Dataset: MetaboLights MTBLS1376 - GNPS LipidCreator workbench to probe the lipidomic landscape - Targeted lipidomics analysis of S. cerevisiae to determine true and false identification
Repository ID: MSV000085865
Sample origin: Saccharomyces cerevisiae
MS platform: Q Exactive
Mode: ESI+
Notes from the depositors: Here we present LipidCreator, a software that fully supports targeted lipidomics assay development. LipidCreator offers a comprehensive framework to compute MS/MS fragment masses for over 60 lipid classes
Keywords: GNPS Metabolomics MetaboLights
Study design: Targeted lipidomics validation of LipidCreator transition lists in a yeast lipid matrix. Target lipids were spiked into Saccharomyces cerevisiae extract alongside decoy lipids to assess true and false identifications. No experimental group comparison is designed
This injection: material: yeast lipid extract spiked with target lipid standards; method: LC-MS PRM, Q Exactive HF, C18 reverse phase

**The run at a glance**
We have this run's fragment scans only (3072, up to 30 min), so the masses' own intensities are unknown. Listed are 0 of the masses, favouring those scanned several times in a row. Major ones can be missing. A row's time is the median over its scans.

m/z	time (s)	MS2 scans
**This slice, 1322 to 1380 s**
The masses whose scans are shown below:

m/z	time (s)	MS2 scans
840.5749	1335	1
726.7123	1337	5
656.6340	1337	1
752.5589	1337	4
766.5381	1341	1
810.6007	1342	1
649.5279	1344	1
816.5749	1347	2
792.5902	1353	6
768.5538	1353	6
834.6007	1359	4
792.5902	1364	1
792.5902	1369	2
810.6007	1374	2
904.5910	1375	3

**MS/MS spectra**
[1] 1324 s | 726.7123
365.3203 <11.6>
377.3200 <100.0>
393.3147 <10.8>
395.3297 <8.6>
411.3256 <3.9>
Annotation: Tentatively CCCCCCCCCCCCCCCCCCCCCC(=O)OC1CCC2(C)C(=CCC3C2CCC2(C)C(C(C)CCCC(C)C)CCC32)C1 or a related isomer (C49H88O2, [M+NH4]+). Confidence 0.55.
Assigned peaks: 365.3203 C27H41+; 377.3200 C28H41+

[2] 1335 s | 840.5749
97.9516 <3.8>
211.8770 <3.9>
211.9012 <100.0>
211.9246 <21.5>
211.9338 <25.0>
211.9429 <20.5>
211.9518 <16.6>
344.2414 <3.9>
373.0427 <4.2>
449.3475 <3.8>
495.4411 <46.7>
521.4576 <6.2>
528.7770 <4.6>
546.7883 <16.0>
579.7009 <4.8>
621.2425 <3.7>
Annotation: Best ion formula, uncertain: C46H83NO10P+. This scan alone may not settle the call. Some main peaks are unassigned, so the spectrum may be mixed.

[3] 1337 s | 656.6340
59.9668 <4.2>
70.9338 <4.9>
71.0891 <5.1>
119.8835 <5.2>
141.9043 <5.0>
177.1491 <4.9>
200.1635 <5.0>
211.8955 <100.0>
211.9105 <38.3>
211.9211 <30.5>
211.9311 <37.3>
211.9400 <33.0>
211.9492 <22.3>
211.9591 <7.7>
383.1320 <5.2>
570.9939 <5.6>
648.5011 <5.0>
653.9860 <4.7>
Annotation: Reads as inorganic or metal-containing ion. Confidence 0.80.

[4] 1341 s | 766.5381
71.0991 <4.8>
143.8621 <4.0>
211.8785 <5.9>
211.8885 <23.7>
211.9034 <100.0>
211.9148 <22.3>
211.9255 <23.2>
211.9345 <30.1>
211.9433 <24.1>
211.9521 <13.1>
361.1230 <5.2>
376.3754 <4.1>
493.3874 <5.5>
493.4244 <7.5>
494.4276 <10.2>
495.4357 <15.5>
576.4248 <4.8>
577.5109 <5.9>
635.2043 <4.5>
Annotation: Best ion formula, uncertain: C43H77NO8P+. Some main peaks are unassigned, so the spectrum may be mixed.

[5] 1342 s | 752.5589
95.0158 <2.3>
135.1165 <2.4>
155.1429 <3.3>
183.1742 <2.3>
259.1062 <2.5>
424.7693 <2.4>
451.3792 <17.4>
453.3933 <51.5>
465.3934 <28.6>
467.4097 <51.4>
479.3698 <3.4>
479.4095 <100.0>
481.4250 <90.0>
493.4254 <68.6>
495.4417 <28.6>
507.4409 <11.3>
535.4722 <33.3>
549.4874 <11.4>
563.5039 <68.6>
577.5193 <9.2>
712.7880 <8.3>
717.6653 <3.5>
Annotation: Best ion formula, uncertain: C43H79NO7P+. This spectrum alone may not be enough to confirm it. Confidence 0.69.
Assigned peaks: 451.3792 C28H51O4+; 453.3933 C28H53O4+; 465.3934 C29H53O4+; 467.4097 C29H55O4+; 479.4095 C30H55O4+; 481.4250 C30H57O4+; 493.4254 C31H57O4+; 495.4417 C31H59O4+; 507.4409 C32H59O4+; 535.4722 C34H63O4+; 549.4874 C35H65O4+; 563.5039 C36H67O4+; 577.5193 C37H69O4+

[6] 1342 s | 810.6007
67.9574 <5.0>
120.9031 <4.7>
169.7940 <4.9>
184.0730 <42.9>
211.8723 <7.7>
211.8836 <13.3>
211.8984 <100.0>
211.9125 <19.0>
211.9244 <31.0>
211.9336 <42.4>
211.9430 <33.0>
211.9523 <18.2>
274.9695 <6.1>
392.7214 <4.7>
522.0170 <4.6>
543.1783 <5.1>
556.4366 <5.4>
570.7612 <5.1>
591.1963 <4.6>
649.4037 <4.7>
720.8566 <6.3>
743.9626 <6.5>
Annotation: Composition C46H85NO8P+; not identified further. Some main peaks are unassigned, so the spectrum may be mixed.

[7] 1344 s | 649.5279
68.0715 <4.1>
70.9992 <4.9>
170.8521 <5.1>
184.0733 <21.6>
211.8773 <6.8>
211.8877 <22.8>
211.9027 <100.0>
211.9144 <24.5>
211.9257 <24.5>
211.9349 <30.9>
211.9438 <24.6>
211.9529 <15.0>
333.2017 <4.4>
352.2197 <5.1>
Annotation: Best ion formula, uncertain: C35H74N2O6P+. Some main peaks are unassigned, so the spectrum may be mixed.

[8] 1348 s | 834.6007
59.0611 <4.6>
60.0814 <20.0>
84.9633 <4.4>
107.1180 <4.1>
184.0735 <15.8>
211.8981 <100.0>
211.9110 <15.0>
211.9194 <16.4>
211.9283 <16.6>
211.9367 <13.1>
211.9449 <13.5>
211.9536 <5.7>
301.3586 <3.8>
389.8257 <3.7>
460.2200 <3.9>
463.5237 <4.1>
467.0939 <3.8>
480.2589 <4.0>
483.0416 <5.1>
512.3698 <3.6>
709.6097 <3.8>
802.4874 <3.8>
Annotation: Best ion formula, uncertain: C48H85NO8P+. Some main peaks are unassigned, so the spectrum may be mixed.

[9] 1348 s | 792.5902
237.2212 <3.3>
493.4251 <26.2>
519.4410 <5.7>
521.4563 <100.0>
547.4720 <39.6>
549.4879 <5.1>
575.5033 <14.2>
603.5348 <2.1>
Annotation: Best ion formula, uncertain: C46H83NO7P+. Another ion of the same compound would help confirm this. Confidence 0.51.
Assigned peaks: 493.4251 C31H57O4+; 519.4410 C33H59O4+; 521.4563 C33H61O4+; 547.4720 C35H63O4+; 549.4879 C35H65O4+; 575.5033 C37H67O4+

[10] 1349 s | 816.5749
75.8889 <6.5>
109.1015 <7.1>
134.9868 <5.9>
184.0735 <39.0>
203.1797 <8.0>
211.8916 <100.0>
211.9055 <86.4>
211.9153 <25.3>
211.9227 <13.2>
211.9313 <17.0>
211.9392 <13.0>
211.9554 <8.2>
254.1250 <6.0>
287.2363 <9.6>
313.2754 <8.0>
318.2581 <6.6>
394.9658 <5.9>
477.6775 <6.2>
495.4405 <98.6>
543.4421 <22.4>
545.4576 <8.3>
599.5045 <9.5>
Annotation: Best ion formula, uncertain: C44H83NO10P+. This scan alone may not settle the call. Some main peaks are unassigned, so the spectrum may be mixed.

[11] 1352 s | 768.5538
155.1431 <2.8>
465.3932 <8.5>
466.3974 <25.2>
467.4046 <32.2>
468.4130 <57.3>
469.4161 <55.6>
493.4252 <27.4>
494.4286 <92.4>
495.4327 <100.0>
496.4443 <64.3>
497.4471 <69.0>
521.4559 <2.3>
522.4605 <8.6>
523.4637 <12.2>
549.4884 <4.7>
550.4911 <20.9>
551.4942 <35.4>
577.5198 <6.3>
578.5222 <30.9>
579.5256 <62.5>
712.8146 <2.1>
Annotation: A weak lead: PA 40:5, C43H75O8P, [M+NH4]+.

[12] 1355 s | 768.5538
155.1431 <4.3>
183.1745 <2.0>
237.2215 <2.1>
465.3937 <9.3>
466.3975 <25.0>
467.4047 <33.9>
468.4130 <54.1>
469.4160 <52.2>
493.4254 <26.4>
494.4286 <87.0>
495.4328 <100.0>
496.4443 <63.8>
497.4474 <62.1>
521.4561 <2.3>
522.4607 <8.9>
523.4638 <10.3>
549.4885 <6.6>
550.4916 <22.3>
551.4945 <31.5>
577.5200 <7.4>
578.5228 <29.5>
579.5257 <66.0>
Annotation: A weak lead: PA 40:5, C43H75O8P, [M+NH4]+. Confidence 0.56.
Assigned peaks: 155.1431 C10H19O+; 465.3937 C29H53O4+; 493.4254 C31H57O4+; 549.4885 C35H65O4+; 577.5200 C37H69O4+

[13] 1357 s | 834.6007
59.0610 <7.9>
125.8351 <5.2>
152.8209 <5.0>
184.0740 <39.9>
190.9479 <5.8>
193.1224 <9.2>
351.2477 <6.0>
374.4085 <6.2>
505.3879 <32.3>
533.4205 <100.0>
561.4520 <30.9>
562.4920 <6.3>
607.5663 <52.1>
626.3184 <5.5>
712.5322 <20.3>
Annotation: Probably PC 40:6, C48H84NO8P, as [M+H]+. Confidence 0.83.
Assigned peaks: 193.1224 C12H17O2+; 505.3879 C31H53O5+; 533.4205 C33H57O5+; 561.4520 C35H61O5+; 607.5663 C39H75O4+; 712.5322 C47H70NO4+

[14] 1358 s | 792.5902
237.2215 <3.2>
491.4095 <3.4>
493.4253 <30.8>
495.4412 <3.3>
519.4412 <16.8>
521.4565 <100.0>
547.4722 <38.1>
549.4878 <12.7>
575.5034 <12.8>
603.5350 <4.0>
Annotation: Best ion formula, uncertain: C46H83NO7P+. Another ion of the same compound would help confirm this. Confidence 0.71.
Assigned peaks: 493.4253 C31H57O4+; 519.4412 C33H59O4+; 521.4565 C33H61O4+; 547.4722 C35H63O4+; 549.4878 C35H65O4+; 575.5034 C37H67O4+

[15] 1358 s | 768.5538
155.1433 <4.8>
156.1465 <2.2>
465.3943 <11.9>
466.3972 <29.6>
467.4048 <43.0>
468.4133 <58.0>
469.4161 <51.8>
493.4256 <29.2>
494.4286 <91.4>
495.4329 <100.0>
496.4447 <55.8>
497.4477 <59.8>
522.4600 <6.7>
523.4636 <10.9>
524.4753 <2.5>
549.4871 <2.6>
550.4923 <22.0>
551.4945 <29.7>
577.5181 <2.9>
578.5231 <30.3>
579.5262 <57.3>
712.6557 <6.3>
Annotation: A weak lead: PA 40:5, C43H75O8P, [M+NH4]+. Confidence 0.56.
Assigned peaks: 155.1433 C10H19O+; 465.3943 C29H53O4+; 493.4256 C31H57O4+

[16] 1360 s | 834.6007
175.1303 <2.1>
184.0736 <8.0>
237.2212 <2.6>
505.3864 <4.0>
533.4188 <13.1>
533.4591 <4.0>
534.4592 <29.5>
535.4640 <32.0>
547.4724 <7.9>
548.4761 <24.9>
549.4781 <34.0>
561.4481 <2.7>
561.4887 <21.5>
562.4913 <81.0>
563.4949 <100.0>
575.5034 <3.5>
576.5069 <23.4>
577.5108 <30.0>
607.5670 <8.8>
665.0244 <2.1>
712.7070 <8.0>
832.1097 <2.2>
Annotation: Best ion formula, uncertain: C48H85NO8P+.

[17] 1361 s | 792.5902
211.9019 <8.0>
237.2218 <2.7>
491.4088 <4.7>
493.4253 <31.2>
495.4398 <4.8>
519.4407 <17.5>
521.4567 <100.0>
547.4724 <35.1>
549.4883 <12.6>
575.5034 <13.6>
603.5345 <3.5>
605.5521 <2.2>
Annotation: Best ion formula, uncertain: C46H83NO7P+. This spectrum alone may not be enough to confirm it. Confidence 0.70.
Assigned peaks: 491.4088 C31H55O4+; 493.4253 C31H57O4+; 495.4398 C31H59O4+; 519.4407 C33H59O4+; 521.4567 C33H61O4+; 547.4724 C35H63O4+; 549.4883 C35H65O4+; 575.5034 C37H67O4+

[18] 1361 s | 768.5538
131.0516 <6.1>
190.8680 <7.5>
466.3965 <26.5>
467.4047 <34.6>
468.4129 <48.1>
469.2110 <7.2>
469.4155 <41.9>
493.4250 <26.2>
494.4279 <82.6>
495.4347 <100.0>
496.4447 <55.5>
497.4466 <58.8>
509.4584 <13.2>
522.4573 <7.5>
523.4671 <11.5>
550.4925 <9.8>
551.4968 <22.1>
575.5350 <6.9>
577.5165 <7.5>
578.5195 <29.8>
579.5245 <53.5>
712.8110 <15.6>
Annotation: Best ion formula, uncertain: C43H79NO8P+.

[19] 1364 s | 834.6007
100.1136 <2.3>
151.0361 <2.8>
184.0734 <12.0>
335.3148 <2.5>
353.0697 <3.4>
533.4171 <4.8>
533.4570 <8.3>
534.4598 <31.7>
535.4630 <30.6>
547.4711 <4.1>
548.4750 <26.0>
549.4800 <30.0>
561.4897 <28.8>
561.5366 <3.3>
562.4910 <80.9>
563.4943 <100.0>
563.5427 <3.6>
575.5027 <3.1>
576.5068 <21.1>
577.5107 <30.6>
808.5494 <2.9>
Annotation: A weak lead: PC 40:6, C48H84NO8P, [M+H]+. Confidence 0.70.
Assigned peaks: 533.4570 C34H61O4+; 547.4711 C35H63O4+; 561.4897 C36H65O4+

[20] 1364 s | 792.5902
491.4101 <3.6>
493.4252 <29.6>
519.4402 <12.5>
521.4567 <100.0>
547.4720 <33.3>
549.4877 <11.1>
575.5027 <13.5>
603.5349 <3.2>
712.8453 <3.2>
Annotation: Best ion formula, uncertain: C46H83NO7P+. Another ion of the same compound would help confirm this. Confidence 0.61.
Assigned peaks: 493.4252 C31H57O4+; 519.4402 C33H59O4+; 521.4567 C33H61O4+; 547.4720 C35H63O4+; 549.4877 C35H65O4+; 575.5027 C37H67O4+

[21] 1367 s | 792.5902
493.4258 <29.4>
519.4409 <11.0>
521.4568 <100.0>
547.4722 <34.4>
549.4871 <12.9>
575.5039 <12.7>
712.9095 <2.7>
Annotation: Best ion formula, uncertain: C46H83NO7P+. Another ion of the same compound would help confirm this. Confidence 0.54.
Assigned peaks: 493.4258 C31H57O4+; 519.4409 C33H59O4+; 521.4568 C33H61O4+; 547.4722 C35H63O4+; 549.4871 C35H65O4+; 575.5039 C37H67O4+

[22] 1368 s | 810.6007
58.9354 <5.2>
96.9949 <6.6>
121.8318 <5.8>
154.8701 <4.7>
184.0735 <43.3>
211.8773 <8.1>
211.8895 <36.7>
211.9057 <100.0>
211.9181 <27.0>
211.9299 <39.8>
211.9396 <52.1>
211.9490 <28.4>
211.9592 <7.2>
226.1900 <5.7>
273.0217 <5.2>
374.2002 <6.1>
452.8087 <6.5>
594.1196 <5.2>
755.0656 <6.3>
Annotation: Composition C46H85NO8P+; not identified further. Some main peaks are unassigned, so the spectrum may be mixed.

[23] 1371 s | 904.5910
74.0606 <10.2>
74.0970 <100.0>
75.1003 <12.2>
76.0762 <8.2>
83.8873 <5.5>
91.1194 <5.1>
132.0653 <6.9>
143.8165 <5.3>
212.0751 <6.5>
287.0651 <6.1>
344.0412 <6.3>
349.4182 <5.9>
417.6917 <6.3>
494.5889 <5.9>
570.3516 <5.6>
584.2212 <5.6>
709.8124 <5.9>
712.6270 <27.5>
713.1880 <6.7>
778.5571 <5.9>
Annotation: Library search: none. No confident formula. Low-mass fragments fit 132.0653 C5H10NO3+, 76.0762 C3H10NO+.

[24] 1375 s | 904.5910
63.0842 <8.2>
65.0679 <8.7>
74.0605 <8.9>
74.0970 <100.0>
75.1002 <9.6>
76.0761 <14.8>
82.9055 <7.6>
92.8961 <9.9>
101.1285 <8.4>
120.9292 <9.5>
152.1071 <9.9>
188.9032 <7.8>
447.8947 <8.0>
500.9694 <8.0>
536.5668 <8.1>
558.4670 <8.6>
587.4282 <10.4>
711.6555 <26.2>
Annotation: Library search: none. No confident formula. Low-mass fragments fit 152.1071 C9H14NO+, 76.0761 C3H10NO+, 74.0605 C3H8NO+.

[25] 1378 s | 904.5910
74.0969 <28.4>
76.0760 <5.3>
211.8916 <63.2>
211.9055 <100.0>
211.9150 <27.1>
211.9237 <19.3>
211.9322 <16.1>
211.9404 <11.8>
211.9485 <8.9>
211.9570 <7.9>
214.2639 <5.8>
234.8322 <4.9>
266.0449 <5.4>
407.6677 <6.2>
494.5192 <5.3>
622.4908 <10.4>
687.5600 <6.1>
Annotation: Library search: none. No confident formula. Low-mass fragments fit 76.0760 C3H10NO+, 74.0969 C4H12N+.

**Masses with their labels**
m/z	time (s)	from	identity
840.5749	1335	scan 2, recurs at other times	tentatively C46H83NO10P+ (the spectrum may be mixed) (perhaps background, or a peak's tail)
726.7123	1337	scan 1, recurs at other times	tentatively CCCCCCCCCCCCCCCCCCCCCC(=O)OC1CCC2(C)C(=CCC3C2CCC2(C)C(C(C)CCCC(C)C)CCC32)C1 or an isomer, C49H88O2 [M+NH4]+ (perhaps background, or a peak's tail)
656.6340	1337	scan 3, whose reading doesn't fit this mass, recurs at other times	unlabelled (perhaps background, or a peak's tail)
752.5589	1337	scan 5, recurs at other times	tentatively C43H79NO7P+ (perhaps background, or a peak's tail)
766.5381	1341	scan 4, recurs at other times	tentatively C43H77NO8P+ (the spectrum may be mixed) (perhaps background, or a peak's tail)
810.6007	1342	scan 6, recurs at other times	probably C46H85NO8P+ (the spectrum may be mixed) (perhaps background, or a peak's tail)
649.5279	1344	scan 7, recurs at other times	tentatively C35H74N2O6P+ (the spectrum may be mixed) (perhaps background, or a peak's tail)
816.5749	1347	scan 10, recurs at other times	tentatively C44H83NO10P+ (the spectrum may be mixed) (perhaps background, or a peak's tail)
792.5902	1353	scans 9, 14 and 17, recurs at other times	tentatively C46H83NO7P+ (perhaps background, or a peak's tail)
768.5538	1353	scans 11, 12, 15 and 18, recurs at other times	tentatively PA 40:5, C43H75O8P [M+NH4]+ (perhaps background, or a peak's tail)
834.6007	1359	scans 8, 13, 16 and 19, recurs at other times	likely PC 40:6, C48H84NO8P [M+H]+ (perhaps background, or a peak's tail)
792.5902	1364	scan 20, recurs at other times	tentatively C46H83NO7P+ (perhaps background, or a peak's tail)
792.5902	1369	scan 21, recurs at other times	tentatively C46H83NO7P+ (perhaps background, or a peak's tail)
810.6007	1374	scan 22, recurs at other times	probably C46H85NO8P+ (the spectrum may be mixed) (perhaps background, or a peak's tail)
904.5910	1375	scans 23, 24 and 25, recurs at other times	unlabelled (perhaps background, or a peak's tail)